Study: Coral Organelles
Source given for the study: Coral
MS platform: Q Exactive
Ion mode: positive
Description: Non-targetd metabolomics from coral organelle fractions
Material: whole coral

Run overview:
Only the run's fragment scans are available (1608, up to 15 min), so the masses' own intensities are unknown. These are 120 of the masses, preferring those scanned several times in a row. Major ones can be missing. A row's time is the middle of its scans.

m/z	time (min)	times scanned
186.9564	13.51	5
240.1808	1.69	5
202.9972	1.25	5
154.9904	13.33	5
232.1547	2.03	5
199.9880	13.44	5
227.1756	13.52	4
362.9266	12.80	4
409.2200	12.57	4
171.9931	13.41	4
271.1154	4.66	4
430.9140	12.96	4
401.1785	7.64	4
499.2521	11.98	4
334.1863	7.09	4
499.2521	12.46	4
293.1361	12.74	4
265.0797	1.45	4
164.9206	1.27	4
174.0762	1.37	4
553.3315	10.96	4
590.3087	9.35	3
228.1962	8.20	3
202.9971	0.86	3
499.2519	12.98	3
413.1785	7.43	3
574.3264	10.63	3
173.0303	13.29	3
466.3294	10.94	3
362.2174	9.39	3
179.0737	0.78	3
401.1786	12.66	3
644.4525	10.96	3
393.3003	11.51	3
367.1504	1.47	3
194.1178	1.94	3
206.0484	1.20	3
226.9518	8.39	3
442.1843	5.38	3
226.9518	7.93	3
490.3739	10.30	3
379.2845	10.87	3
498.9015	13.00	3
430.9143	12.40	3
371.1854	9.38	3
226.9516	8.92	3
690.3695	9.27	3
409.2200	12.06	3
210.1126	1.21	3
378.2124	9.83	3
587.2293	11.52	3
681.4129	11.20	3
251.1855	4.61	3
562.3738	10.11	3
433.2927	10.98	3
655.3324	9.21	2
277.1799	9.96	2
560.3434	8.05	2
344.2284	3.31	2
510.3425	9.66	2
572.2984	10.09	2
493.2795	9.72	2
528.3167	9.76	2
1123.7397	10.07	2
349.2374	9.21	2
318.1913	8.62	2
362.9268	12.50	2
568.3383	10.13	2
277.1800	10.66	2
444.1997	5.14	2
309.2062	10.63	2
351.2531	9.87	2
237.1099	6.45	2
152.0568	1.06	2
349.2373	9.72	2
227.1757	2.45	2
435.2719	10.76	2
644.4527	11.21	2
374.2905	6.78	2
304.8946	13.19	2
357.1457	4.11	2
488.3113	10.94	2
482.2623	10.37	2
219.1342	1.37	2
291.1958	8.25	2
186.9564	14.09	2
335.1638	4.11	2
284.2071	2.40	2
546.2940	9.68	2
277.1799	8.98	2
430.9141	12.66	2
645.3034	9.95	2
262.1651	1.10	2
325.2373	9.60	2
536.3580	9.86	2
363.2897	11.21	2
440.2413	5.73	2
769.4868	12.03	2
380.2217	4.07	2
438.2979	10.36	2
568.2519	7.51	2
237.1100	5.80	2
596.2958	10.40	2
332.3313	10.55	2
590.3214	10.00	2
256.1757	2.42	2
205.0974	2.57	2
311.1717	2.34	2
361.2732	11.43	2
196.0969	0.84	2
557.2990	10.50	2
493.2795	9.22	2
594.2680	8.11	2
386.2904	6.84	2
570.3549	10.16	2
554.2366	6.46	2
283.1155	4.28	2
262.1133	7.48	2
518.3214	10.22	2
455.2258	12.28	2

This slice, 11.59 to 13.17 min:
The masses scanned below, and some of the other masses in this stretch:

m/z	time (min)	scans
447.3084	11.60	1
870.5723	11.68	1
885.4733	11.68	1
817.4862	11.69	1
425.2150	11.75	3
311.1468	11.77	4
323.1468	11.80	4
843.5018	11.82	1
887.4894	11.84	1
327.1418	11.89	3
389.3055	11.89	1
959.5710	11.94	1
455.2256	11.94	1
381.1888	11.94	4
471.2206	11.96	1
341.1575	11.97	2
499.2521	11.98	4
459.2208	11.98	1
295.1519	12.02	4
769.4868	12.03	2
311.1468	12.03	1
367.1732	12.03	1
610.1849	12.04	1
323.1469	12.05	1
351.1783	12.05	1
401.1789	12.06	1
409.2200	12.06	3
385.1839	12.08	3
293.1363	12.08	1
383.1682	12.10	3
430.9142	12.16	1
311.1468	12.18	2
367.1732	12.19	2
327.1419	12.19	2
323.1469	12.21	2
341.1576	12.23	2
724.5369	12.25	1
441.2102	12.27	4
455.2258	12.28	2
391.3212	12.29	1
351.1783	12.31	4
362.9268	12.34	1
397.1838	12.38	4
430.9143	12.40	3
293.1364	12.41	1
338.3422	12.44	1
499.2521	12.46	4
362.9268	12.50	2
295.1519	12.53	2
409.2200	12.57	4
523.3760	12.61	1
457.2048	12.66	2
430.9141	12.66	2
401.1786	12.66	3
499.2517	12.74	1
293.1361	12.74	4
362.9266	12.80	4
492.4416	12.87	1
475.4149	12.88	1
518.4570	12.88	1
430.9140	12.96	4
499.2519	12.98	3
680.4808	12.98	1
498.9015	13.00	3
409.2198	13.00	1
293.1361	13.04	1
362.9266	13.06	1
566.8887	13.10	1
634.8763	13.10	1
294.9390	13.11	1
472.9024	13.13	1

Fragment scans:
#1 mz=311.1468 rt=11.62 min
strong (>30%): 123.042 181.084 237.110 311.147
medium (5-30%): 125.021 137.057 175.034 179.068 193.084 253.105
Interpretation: Ion C14H24NaO6+, likely [M+Na]+ of C14H24O6; structure open.
Fragment ions:
311.147 = C14H24NaO6+ precursor
253.105 = C11H18NaO5+
237.110 = C11H18NaO4+
193.084 = C9H14NaO3+
181.084 = C8H14NaO3+
179.068 = C8H12NaO3+
137.057 = C6H10NaO2+
125.021 = C4H6NaO3+
123.042 = C5H8NaO2+

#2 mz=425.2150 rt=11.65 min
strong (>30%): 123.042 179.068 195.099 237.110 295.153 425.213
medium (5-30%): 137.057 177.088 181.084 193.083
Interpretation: Ion C20H34NaO8+, likely [M+Na]+ of C20H34O8; structure open.
Fragment ions:
425.213 = C20H34NaO8+ precursor
295.153 = C14H24NaO5+
237.110 = C11H18NaO4+
195.099 = C9H16NaO3+
193.083 = C9H14NaO3+
181.084 = C8H14NaO3+
179.068 = C8H12NaO3+
177.088 = C9H14NaO2+
137.057 = C6H10NaO2+
123.042 = C5H8NaO2+

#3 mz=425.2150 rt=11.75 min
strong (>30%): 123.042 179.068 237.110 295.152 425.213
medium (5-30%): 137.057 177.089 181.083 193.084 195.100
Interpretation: Ion C20H34NaO8+, likely [M+Na]+ of C20H34O8; structure open.
Fragment ions:
425.213 = C20H34NaO8+ precursor
295.152 = C14H24NaO5+
237.110 = C11H18NaO4+
195.100 = C9H16NaO3+
193.084 = C9H14NaO3+
181.083 = C8H14NaO3+
179.068 = C8H12NaO3+
177.089 = C9H14NaO2+
137.057 = C6H10NaO2+
123.042 = C5H8NaO2+

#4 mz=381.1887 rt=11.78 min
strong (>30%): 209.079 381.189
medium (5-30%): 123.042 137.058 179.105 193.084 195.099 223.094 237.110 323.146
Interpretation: Ion C18H30NaO7+, likely [M+Na]+ of C18H30O7; structure open.
Fragment ions:
381.189 = C18H30NaO7+ precursor
323.146 = C15H24NaO6+
237.110 = C11H18NaO4+
223.094 = C10H16NaO4+
209.079 = C9H14NaO4+
195.099 = C9H16NaO3+
193.084 = C9H14NaO3+
179.105 = C9H16NaO2+
137.058 = C6H10NaO2+
123.042 = C5H8NaO2+

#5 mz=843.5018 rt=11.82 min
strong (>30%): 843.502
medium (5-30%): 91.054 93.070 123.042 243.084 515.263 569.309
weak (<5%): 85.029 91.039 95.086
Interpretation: Fragments with one fitting formula: 95.086 C7H11+, 93.070 C7H9+, 91.054 C7H7+, 91.039 C3H7O3+, 85.029 C4H5O2+. Commonly read as 91.054 (benzyl or tropylium), though other structures fit. No confident formula. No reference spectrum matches.

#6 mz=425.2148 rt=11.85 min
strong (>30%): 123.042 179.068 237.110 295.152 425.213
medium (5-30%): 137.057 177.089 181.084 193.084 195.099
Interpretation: Ion C20H34NaO8+, likely [M+Na]+ of C20H34O8; structure open.
Fragment ions:
425.213 = C20H34NaO8+ precursor
295.152 = C14H24NaO5+
237.110 = C11H18NaO4+
195.099 = C9H16NaO3+
193.084 = C9H14NaO3+
181.084 = C8H14NaO3+
179.068 = C8H12NaO3+
177.089 = C9H14NaO2+
137.057 = C6H10NaO2+
123.042 = C5H8NaO2+

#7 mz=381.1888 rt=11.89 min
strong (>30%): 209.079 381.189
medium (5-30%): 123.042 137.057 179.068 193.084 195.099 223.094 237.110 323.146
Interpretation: Ion C18H30NaO7+, likely [M+Na]+ of C18H30O7; structure open.
Fragment ions:
381.189 = C18H30NaO7+ precursor
323.146 = C15H24NaO6+
237.110 = C11H18NaO4+
223.094 = C10H16NaO4+
209.079 = C9H14NaO4+
195.099 = C9H16NaO3+
193.084 = C9H14NaO3+
179.068 = C8H12NaO3+
137.057 = C6H10NaO2+
123.042 = C5H8NaO2+

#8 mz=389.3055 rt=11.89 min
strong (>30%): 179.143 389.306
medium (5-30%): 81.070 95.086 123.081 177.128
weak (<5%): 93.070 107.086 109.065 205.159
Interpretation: Composition C25H41O3+; not identified further.
Fragment ions:
389.306 = C25H41O3+ precursor
205.159 = C14H21O+
179.143 = C12H19O+
177.128 = C12H17O+
123.081 = C8H11O+
109.065 = C7H9O+
107.086 = C8H11+
95.086 = C7H11+
93.070 = C7H9+
81.070 = C6H9+

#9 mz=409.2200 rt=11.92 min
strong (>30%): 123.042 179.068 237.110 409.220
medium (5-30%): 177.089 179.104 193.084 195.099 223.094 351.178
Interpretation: Ion C20H34NaO7+, likely [M+Na]+ of C20H34O7; structure open.
Fragment ions:
409.220 = C20H34NaO7+ precursor
351.178 = C17H28NaO6+
237.110 = C11H18NaO4+
223.094 = C10H16NaO4+
195.099 = C9H16NaO3+
193.084 = C9H14NaO3+
179.104 = C9H16NaO2+
179.068 = C8H12NaO3+
177.089 = C9H14NaO2+
123.042 = C5H8NaO2+

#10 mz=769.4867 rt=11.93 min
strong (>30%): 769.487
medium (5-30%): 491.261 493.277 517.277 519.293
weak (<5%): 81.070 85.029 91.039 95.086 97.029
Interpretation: Fragments with one fitting formula: 97.029 C5H5O2+, 95.086 C7H11+, 91.039 C3H7O3+, 85.029 C4H5O2+, 81.070 C6H9+. No confident formula. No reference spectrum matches.

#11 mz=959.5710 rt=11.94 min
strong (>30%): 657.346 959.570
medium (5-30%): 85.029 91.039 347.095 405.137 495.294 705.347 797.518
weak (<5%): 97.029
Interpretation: Losses from the precursor: C6H10O5 to 797.518. Fragments with one fitting formula: 97.029 C5H5O2+, 91.039 C3H7O3+, 85.029 C4H5O2+. No confident formula. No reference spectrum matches.

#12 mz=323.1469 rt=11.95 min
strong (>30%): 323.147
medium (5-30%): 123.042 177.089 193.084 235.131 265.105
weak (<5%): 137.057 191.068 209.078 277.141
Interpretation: Ion C15H24NaO6+, likely [M+Na]+ of C15H24O6; structure open.
Fragment ions:
323.147 = C15H24NaO6+ precursor
277.141 = C14H22NaO4+
265.105 = C12H18NaO5+
235.131 = C12H20NaO3+
209.078 = C9H14NaO4+
193.084 = C9H14NaO3+
191.068 = C9H12NaO3+
177.089 = C9H14NaO2+
137.057 = C6H10NaO2+
123.042 = C5H8NaO2+

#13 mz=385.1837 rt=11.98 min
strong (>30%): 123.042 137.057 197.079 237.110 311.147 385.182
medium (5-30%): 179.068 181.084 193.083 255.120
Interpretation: Ion formula probably C17H30NaO8+.
Fragment ions:
385.182 = C17H30NaO8+ precursor
311.147 = C14H24NaO6+
255.120 = C11H20NaO5+
237.110 = C11H18NaO4+
197.079 = C8H14NaO4+
193.083 = C9H14NaO3+
181.084 = C8H14NaO3+
179.068 = C8H12NaO3+
137.057 = C6H10NaO2+
123.042 = C5H8NaO2+

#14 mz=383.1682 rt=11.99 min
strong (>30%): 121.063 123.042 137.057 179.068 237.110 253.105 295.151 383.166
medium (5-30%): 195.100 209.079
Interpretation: Ion C17H28NaO8+, likely [M+Na]+ of C17H28O8; structure open.
Fragment ions:
383.166 = C17H28NaO8+ precursor
295.151 = C14H24NaO5+
253.105 = C11H18NaO5+
237.110 = C11H18NaO4+
209.079 = C9H14NaO4+
195.100 = C9H16NaO3+
179.068 = C8H12NaO3+
137.057 = C6H10NaO2+
123.042 = C5H8NaO2+
121.063 = C6H10NaO+

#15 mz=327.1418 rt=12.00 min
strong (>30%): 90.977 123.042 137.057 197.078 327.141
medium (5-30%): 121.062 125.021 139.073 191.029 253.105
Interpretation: Ion C14H24NaO7+, likely [M+Na]+ of C14H24O7; structure open.
Fragment ions:
327.141 = C14H24NaO7+ precursor
253.105 = C11H18NaO5+
197.078 = C8H14NaO4+
139.073 = C6H12NaO2+
137.057 = C6H10NaO2+
125.021 = C4H6NaO3+
123.042 = C5H8NaO2+
121.062 = C6H10NaO+

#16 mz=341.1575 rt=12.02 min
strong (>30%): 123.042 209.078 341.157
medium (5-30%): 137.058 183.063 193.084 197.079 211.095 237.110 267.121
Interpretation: Ion C15H26NaO7+, likely [M+Na]+ of C15H26O7; structure open.
Fragment ions:
341.157 = C15H26NaO7+ precursor
267.121 = C12H20NaO5+
237.110 = C11H18NaO4+
211.095 = C9H16NaO4+
209.078 = C9H14NaO4+
197.079 = C8H14NaO4+
193.084 = C9H14NaO3+
183.063 = C7H12NaO4+
137.058 = C6H10NaO2+
123.042 = C5H8NaO2+

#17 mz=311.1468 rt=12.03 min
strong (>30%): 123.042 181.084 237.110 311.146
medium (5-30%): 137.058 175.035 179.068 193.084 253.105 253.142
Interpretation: Ion C14H24NaO6+, likely [M+Na]+ of C14H24O6; structure open.
Fragment ions:
311.146 = C14H24NaO6+ precursor
253.142 = C12H22NaO4+
253.105 = C11H18NaO5+
237.110 = C11H18NaO4+
193.084 = C9H14NaO3+
181.084 = C8H14NaO3+
179.068 = C8H12NaO3+
137.058 = C6H10NaO2+
123.042 = C5H8NaO2+

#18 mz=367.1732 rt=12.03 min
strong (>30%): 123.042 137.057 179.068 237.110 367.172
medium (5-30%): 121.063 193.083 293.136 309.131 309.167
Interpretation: Ion C17H28NaO7+, likely [M+Na]+ of C17H28O7; structure open.
Fragment ions:
367.172 = C17H28NaO7+ precursor
309.167 = C15H26NaO5+
309.131 = C14H22NaO6+
293.136 = C14H22NaO5+
237.110 = C11H18NaO4+
193.083 = C9H14NaO3+
179.068 = C8H12NaO3+
137.057 = C6H10NaO2+
123.042 = C5H8NaO2+
121.063 = C6H10NaO+

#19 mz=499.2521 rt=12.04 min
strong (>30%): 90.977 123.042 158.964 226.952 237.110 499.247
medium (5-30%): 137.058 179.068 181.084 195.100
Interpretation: Ion formula probably C23H40NaO10+.

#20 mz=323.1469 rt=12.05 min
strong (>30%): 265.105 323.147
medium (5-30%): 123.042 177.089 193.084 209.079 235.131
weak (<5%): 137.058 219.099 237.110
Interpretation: Ion C15H24NaO6+, likely [M+Na]+ of C15H24O6; structure open.
Fragment ions:
323.147 = C15H24NaO6+ precursor
265.105 = C12H18NaO5+
237.110 = C11H18NaO4+
235.131 = C12H20NaO3+
219.099 = C11H16NaO3+
209.079 = C9H14NaO4+
193.084 = C9H14NaO3+
177.089 = C9H14NaO2+
137.058 = C6H10NaO2+
123.042 = C5H8NaO2+

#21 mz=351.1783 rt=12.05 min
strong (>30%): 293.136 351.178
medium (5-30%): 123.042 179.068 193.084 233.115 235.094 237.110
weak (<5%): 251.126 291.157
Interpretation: Ion C17H28NaO6+, likely [M+Na]+ of C17H28O6; structure open.
Fragment ions:
351.178 = C17H28NaO6+ precursor
293.136 = C14H22NaO5+
291.157 = C15H24NaO4+
251.126 = C12H20NaO4+
237.110 = C11H18NaO4+
235.094 = C11H16NaO4+
233.115 = C12H18NaO3+
193.084 = C9H14NaO3+
179.068 = C8H12NaO3+
123.042 = C5H8NaO2+

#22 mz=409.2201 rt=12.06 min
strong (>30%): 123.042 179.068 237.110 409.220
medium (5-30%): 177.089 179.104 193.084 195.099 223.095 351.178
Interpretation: Ion C20H34NaO7+, likely [M+Na]+ of C20H34O7; structure open. A better scan would help confirm this.
Fragment ions:
409.220 = C20H34NaO7+ precursor
351.178 = C17H28NaO6+
237.110 = C11H18NaO4+
223.095 = C10H16NaO4+
195.099 = C9H16NaO3+
193.084 = C9H14NaO3+
179.104 = C9H16NaO2+
179.068 = C8H12NaO3+
177.089 = C9H14NaO2+
123.042 = C5H8NaO2+

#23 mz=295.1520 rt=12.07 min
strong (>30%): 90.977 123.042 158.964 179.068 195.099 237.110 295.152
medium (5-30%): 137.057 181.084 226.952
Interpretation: Ion formula probably C14H24NaO5+.
Fragment ions:
295.152 = C14H24NaO5+ precursor
237.110 = C11H18NaO4+
195.099 = C9H16NaO3+
181.084 = C8H14NaO3+
179.068 = C8H12NaO3+
137.057 = C6H10NaO2+
123.042 = C5H8NaO2+

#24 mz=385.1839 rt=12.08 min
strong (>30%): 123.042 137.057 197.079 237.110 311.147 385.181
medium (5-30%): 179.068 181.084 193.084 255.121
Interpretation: Ion formula probably C17H30NaO8+.
Fragment ions:
385.181 = C17H30NaO8+ precursor
311.147 = C14H24NaO6+
255.121 = C11H20NaO5+
237.110 = C11H18NaO4+
197.079 = C8H14NaO4+
193.084 = C9H14NaO3+
181.084 = C8H14NaO3+
179.068 = C8H12NaO3+
137.057 = C6H10NaO2+
123.042 = C5H8NaO2+

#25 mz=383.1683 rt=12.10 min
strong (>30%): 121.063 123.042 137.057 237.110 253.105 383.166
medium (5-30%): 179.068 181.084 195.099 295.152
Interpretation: Ion C17H28NaO8+, likely [M+Na]+ of C17H28O8; structure open.
Fragment ions:
383.166 = C17H28NaO8+ precursor
295.152 = C14H24NaO5+
253.105 = C11H18NaO5+
237.110 = C11H18NaO4+
195.099 = C9H16NaO3+
181.084 = C8H14NaO3+
179.068 = C8H12NaO3+
137.057 = C6H10NaO2+
123.042 = C5H8NaO2+
121.063 = C6H10NaO+

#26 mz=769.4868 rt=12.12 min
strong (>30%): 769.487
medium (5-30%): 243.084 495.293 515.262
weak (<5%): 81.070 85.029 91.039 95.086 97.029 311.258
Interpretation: Fragments with one fitting formula: 97.029 C5H5O2+, 95.086 C7H11+, 91.039 C3H7O3+, 85.029 C4H5O2+, 81.070 C6H9+. No confident formula. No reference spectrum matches.

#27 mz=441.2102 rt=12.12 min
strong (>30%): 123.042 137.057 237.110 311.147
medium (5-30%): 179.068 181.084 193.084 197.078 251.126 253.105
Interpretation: Ion C20H34NaO9+, likely [M+Na]+ of C20H34O9; structure open.
Fragment ions:
311.147 = C14H24NaO6+
253.105 = C11H18NaO5+
251.126 = C12H20NaO4+
237.110 = C11H18NaO4+
197.078 = C8H14NaO4+
193.084 = C9H14NaO3+
181.084 = C8H14NaO3+
179.068 = C8H12NaO3+
137.057 = C6H10NaO2+
123.042 = C5H8NaO2+

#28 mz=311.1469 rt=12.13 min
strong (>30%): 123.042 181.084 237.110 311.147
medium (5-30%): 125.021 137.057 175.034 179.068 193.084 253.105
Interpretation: Ion C14H24NaO6+, likely [M+Na]+ of C14H24O6; structure open.
Fragment ions:
311.147 = C14H24NaO6+ precursor
253.105 = C11H18NaO5+
237.110 = C11H18NaO4+
193.084 = C9H14NaO3+
181.084 = C8H14NaO3+
179.068 = C8H12NaO3+
137.057 = C6H10NaO2+
125.021 = C4H6NaO3+
123.042 = C5H8NaO2+

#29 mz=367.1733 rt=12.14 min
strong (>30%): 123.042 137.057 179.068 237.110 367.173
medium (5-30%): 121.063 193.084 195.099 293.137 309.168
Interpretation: Ion C17H28NaO7+, likely [M+Na]+ of C17H28O7; structure open.
Fragment ions:
367.173 = C17H28NaO7+ precursor
309.168 = C15H26NaO5+
293.137 = C14H22NaO5+
237.110 = C11H18NaO4+
195.099 = C9H16NaO3+
193.084 = C9H14NaO3+
179.068 = C8H12NaO3+
137.057 = C6H10NaO2+
123.042 = C5H8NaO2+
121.063 = C6H10NaO+

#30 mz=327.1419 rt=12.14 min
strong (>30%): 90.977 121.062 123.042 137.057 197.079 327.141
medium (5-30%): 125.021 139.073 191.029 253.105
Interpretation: Ion C14H24NaO7+, likely [M+Na]+ of C14H24O7; structure open.
Fragment ions:
327.141 = C14H24NaO7+ precursor
253.105 = C11H18NaO5+
197.079 = C8H14NaO4+
139.073 = C6H12NaO2+
137.057 = C6H10NaO2+
125.021 = C4H6NaO3+
123.042 = C5H8NaO2+
121.062 = C6H10NaO+

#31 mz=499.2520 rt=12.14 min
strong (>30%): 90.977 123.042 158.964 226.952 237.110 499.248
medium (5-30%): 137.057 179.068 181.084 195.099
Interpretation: Ion formula probably C23H40NaO10+. Some main peaks are unassigned, so the spectrum may be mixed.

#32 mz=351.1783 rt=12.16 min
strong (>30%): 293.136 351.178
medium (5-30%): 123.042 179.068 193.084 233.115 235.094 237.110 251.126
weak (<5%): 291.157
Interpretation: Ion C17H28NaO6+, likely [M+Na]+ of C17H28O6; structure open.
Fragment ions:
351.178 = C17H28NaO6+ precursor
293.136 = C14H22NaO5+
291.157 = C15H24NaO4+
251.126 = C12H20NaO4+
237.110 = C11H18NaO4+
235.094 = C11H16NaO4+
233.115 = C12H18NaO3+
193.084 = C9H14NaO3+
179.068 = C8H12NaO3+
123.042 = C5H8NaO2+

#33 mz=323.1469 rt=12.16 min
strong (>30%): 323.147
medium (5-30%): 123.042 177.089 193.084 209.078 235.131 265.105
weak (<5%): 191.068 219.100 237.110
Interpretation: Ion C15H24NaO6+, likely [M+Na]+ of C15H24O6; structure open.
Fragment ions:
323.147 = C15H24NaO6+ precursor
265.105 = C12H18NaO5+
237.110 = C11H18NaO4+
235.131 = C12H20NaO3+
219.100 = C11H16NaO3+
209.078 = C9H14NaO4+
193.084 = C9H14NaO3+
191.068 = C9H12NaO3+
177.089 = C9H14NaO2+
123.042 = C5H8NaO2+

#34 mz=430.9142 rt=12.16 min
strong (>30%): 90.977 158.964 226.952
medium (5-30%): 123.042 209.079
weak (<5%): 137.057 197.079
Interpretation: Reads as salt cluster ion.

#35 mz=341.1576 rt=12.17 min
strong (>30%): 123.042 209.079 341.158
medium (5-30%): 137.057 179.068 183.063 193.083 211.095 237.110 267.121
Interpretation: Ion C15H26NaO7+, likely [M+Na]+ of C15H26O7; structure open.
Fragment ions:
341.158 = C15H26NaO7+ precursor
267.121 = C12H20NaO5+
237.110 = C11H18NaO4+
211.095 = C9H16NaO4+
209.079 = C9H14NaO4+
193.083 = C9H14NaO3+
183.063 = C7H12NaO4+
179.068 = C8H12NaO3+
137.057 = C6H10NaO2+
123.042 = C5H8NaO2+

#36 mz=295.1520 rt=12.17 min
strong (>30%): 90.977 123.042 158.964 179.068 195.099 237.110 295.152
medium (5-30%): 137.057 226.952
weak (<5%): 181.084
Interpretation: Ion formula probably C14H24NaO5+.
Fragment ions:
295.152 = C14H24NaO5+ precursor
237.110 = C11H18NaO4+
195.099 = C9H16NaO3+
181.084 = C8H14NaO3+
179.068 = C8H12NaO3+
137.057 = C6H10NaO2+
123.042 = C5H8NaO2+

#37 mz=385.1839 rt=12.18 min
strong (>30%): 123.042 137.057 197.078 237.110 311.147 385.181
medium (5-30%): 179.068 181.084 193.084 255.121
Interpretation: Ion formula probably C17H30NaO8+.
Fragment ions:
385.181 = C17H30NaO8+ precursor
311.147 = C14H24NaO6+
255.121 = C11H20NaO5+
237.110 = C11H18NaO4+
197.078 = C8H14NaO4+
193.084 = C9H14NaO3+
181.084 = C8H14NaO3+
179.068 = C8H12NaO3+
137.057 = C6H10NaO2+
123.042 = C5H8NaO2+

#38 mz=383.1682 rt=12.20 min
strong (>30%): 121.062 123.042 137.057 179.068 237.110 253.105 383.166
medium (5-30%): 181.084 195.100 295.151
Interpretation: Ion C17H28NaO8+, likely [M+Na]+ of C17H28O8; structure open.
Fragment ions:
383.166 = C17H28NaO8+ precursor
295.151 = C14H24NaO5+
253.105 = C11H18NaO5+
237.110 = C11H18NaO4+
195.100 = C9H16NaO3+
181.084 = C8H14NaO3+
179.068 = C8H12NaO3+
137.057 = C6H10NaO2+
123.042 = C5H8NaO2+
121.062 = C6H10NaO+

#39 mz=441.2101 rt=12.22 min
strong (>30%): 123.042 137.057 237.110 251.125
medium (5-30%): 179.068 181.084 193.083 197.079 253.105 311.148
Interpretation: Ion C20H34NaO9+, likely [M+Na]+ of C20H34O9; structure open.
Fragment ions:
311.148 = C14H24NaO6+
253.105 = C11H18NaO5+
251.125 = C12H20NaO4+
237.110 = C11H18NaO4+
197.079 = C8H14NaO4+
193.083 = C9H14NaO3+
181.084 = C8H14NaO3+
179.068 = C8H12NaO3+
137.057 = C6H10NaO2+
123.042 = C5H8NaO2+

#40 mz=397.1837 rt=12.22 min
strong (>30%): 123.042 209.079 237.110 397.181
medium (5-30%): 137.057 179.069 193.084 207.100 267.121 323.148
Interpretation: Tentative formulas, best first: C18H30NaO8+ 0.29. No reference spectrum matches.

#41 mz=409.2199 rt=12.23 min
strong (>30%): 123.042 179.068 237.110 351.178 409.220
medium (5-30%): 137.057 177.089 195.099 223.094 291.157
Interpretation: Ion C20H34NaO7+, likely [M+Na]+ of C20H34O7; structure open.
Fragment ions:
409.220 = C20H34NaO7+ precursor
351.178 = C17H28NaO6+
291.157 = C15H24NaO4+
237.110 = C11H18NaO4+
223.094 = C10H16NaO4+
195.099 = C9H16NaO3+
179.068 = C8H12NaO3+
177.089 = C9H14NaO2+
137.057 = C6H10NaO2+
123.042 = C5H8NaO2+

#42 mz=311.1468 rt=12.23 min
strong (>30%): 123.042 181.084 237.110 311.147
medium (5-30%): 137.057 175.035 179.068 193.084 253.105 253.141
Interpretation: Ion C14H24NaO6+, likely [M+Na]+ of C14H24O6; structure open.
Fragment ions:
311.147 = C14H24NaO6+ precursor
253.141 = C12H22NaO4+
253.105 = C11H18NaO5+
237.110 = C11H18NaO4+
193.084 = C9H14NaO3+
181.084 = C8H14NaO3+
179.068 = C8H12NaO3+
137.057 = C6H10NaO2+
123.042 = C5H8NaO2+

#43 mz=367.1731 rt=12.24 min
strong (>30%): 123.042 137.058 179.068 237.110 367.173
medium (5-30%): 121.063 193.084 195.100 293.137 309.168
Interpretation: Ion C17H28NaO7+, likely [M+Na]+ of C17H28O7; structure open.
Fragment ions:
367.173 = C17H28NaO7+ precursor
309.168 = C15H26NaO5+
293.137 = C14H22NaO5+
237.110 = C11H18NaO4+
195.100 = C9H16NaO3+
193.084 = C9H14NaO3+
179.068 = C8H12NaO3+
137.058 = C6H10NaO2+
123.042 = C5H8NaO2+
121.063 = C6H10NaO+

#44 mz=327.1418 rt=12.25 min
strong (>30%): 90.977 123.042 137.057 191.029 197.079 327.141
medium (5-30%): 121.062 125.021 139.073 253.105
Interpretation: Ion C14H24NaO7+, likely [M+Na]+ of C14H24O7; structure open.
Fragment ions:
327.141 = C14H24NaO7+ precursor
253.105 = C11H18NaO5+
197.079 = C8H14NaO4+
139.073 = C6H12NaO2+
137.057 = C6H10NaO2+
125.021 = C4H6NaO3+
123.042 = C5H8NaO2+
121.062 = C6H10NaO+

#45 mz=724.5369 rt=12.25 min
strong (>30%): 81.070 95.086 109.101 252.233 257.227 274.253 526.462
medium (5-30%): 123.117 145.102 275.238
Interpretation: Probably HexCer 35:4;O3, C41H73NO9, as [M+H]+.
Fragment ions:
526.462 = C35H60NO2+
275.238 = C19H31O+
274.253 = C19H32N+
257.227 = C19H29+
252.233 = C16H30NO+
145.102 = C11H13+
123.117 = C9H15+
109.101 = C8H13+
95.086 = C7H11+
81.070 = C6H9+

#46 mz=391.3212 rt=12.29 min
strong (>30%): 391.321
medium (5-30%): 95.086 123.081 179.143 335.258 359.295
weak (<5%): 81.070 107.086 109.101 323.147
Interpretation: Composition C25H43O3+; not identified further.
Fragment ions:
391.321 = C25H43O3+ precursor
359.295 = C24H39O2+
335.258 = C21H35O3+
179.143 = C12H19O+
123.081 = C8H11O+
109.101 = C8H13+
107.086 = C8H11+
95.086 = C7H11+
81.070 = C6H9+

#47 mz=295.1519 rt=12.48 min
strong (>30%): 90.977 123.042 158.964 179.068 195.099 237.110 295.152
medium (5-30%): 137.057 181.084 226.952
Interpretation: Ion formula probably C14H24NaO5+.
Fragment ions:
295.152 = C14H24NaO5+ precursor
237.110 = C11H18NaO4+
195.099 = C9H16NaO3+
181.084 = C8H14NaO3+
179.068 = C8H12NaO3+
137.057 = C6H10NaO2+
123.042 = C5H8NaO2+

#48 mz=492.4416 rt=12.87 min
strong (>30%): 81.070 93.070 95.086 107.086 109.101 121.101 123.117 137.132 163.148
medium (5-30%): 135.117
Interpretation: Composition C31H58NO3+; not identified further.
Fragment ions:
163.148 = C12H19+
137.132 = C10H17+
135.117 = C10H15+
123.117 = C9H15+
121.101 = C9H13+
109.101 = C8H13+
107.086 = C8H11+
95.086 = C7H11+
93.070 = C7H9+
81.070 = C6H9+

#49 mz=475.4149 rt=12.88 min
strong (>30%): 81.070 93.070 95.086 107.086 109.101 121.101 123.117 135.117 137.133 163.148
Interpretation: Composition C31H55O3+; not identified further.
Fragment ions:
163.148 = C12H19+
137.133 = C10H17+
135.117 = C10H15+
123.117 = C9H15+
121.101 = C9H13+
109.101 = C8H13+
107.086 = C8H11+
95.086 = C7H11+
93.070 = C7H9+
81.070 = C6H9+

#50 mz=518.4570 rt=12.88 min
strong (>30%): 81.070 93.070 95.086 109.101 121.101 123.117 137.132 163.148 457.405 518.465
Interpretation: C33H60NO3+ fits the precursor's mass; [M+H]+ of C33H59NO3. Structure not assigned.
Fragment ions:
457.405 = C31H53O2+
163.148 = C12H19+
137.132 = C10H17+
123.117 = C9H15+
121.101 = C9H13+
109.101 = C8H13+
95.086 = C7H11+
93.070 = C7H9+
81.070 = C6H9+

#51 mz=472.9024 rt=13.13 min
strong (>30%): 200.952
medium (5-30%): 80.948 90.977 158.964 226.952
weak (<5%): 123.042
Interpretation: Reads as inorganic or metal-containing ion.

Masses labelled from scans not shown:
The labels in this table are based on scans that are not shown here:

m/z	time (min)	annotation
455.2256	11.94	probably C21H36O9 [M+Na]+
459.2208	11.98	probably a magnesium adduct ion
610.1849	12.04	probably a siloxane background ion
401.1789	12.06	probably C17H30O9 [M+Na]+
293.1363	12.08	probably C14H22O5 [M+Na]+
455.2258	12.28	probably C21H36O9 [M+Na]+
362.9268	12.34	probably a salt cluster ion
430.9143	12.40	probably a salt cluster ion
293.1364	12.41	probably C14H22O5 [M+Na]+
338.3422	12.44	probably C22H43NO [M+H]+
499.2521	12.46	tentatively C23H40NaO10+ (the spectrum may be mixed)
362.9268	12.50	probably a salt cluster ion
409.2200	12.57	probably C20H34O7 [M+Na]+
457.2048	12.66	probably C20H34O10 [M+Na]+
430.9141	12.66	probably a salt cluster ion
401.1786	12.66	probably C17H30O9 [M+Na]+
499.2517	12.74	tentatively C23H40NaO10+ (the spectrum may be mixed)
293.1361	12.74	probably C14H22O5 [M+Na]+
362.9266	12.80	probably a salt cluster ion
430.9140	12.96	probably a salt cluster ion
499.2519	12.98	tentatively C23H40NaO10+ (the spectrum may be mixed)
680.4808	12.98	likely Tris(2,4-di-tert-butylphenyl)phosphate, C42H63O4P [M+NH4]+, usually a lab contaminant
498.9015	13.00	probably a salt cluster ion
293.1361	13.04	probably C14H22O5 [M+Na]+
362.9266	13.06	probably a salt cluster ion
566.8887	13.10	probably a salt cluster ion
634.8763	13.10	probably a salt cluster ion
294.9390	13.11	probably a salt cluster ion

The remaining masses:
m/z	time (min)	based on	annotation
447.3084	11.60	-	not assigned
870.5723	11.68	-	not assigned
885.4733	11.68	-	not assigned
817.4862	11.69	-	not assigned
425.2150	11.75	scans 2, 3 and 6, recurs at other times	probably C20H34O8 [M+Na]+ (perhaps background, or a peak's tail)
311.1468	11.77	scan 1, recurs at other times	probably C14H24O6 [M+Na]+ (perhaps background, or a peak's tail)
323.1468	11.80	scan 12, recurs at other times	probably C15H24O6 [M+Na]+ (perhaps background, or a peak's tail)
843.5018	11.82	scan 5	not assigned
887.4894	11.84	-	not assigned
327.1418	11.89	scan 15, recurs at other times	probably C14H24O7 [M+Na]+ (perhaps background, or a peak's tail)
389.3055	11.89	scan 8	C25H41O3+
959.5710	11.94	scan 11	not assigned
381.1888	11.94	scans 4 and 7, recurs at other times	probably C18H30O7 [M+Na]+ (perhaps background, or a peak's tail)
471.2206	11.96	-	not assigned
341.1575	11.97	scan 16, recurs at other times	probably C15H26O7 [M+Na]+ (perhaps background, or a peak's tail)
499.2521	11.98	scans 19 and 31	tentatively C23H40NaO10+
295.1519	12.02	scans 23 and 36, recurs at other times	tentatively C14H24NaO5+ (perhaps background, or a peak's tail)
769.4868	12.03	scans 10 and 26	not assigned
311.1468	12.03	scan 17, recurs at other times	probably C14H24O6 [M+Na]+ (perhaps background, or a peak's tail)
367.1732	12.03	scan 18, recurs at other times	probably C17H28O7 [M+Na]+ (perhaps background, or a peak's tail)
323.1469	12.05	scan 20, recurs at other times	probably C15H24O6 [M+Na]+ (perhaps background, or a peak's tail)
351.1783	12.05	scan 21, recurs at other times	probably C17H28O6 [M+Na]+ (perhaps background, or a peak's tail)
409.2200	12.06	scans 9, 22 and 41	probably C20H34O7 [M+Na]+
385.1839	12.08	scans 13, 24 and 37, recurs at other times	tentatively C17H30NaO8+ (perhaps background, or a peak's tail)
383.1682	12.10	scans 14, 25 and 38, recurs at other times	probably C17H28O8 [M+Na]+ (perhaps background, or a peak's tail)
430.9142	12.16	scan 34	probably a salt cluster ion
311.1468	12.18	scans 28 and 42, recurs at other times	probably C14H24O6 [M+Na]+ (perhaps background, or a peak's tail)
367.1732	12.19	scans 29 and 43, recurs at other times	probably C17H28O7 [M+Na]+ (perhaps background, or a peak's tail)
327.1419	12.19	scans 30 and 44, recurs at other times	probably C14H24O7 [M+Na]+ (perhaps background, or a peak's tail)
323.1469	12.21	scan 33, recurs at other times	probably C15H24O6 [M+Na]+ (perhaps background, or a peak's tail)
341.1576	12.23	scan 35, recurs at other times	probably C15H26O7 [M+Na]+ (perhaps background, or a peak's tail)
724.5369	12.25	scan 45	likely HexCer 35:4;O3, C41H73NO9 [M+H]+
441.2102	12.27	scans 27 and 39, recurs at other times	probably C20H34O9 [M+Na]+ (perhaps background, or a peak's tail)
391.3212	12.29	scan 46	C25H43O3+
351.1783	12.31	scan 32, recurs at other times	probably C17H28O6 [M+Na]+ (perhaps background, or a peak's tail)
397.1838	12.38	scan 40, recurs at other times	not assigned (perhaps background, or a peak's tail)
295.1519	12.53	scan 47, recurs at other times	tentatively C14H24NaO5+ (perhaps background, or a peak's tail)
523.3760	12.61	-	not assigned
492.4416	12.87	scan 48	C31H58NO3+
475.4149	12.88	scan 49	C31H55O3+
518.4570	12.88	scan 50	probably C33H59NO3 [M+H]+
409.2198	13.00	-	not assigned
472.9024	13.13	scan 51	probably an inorganic or metal-containing ion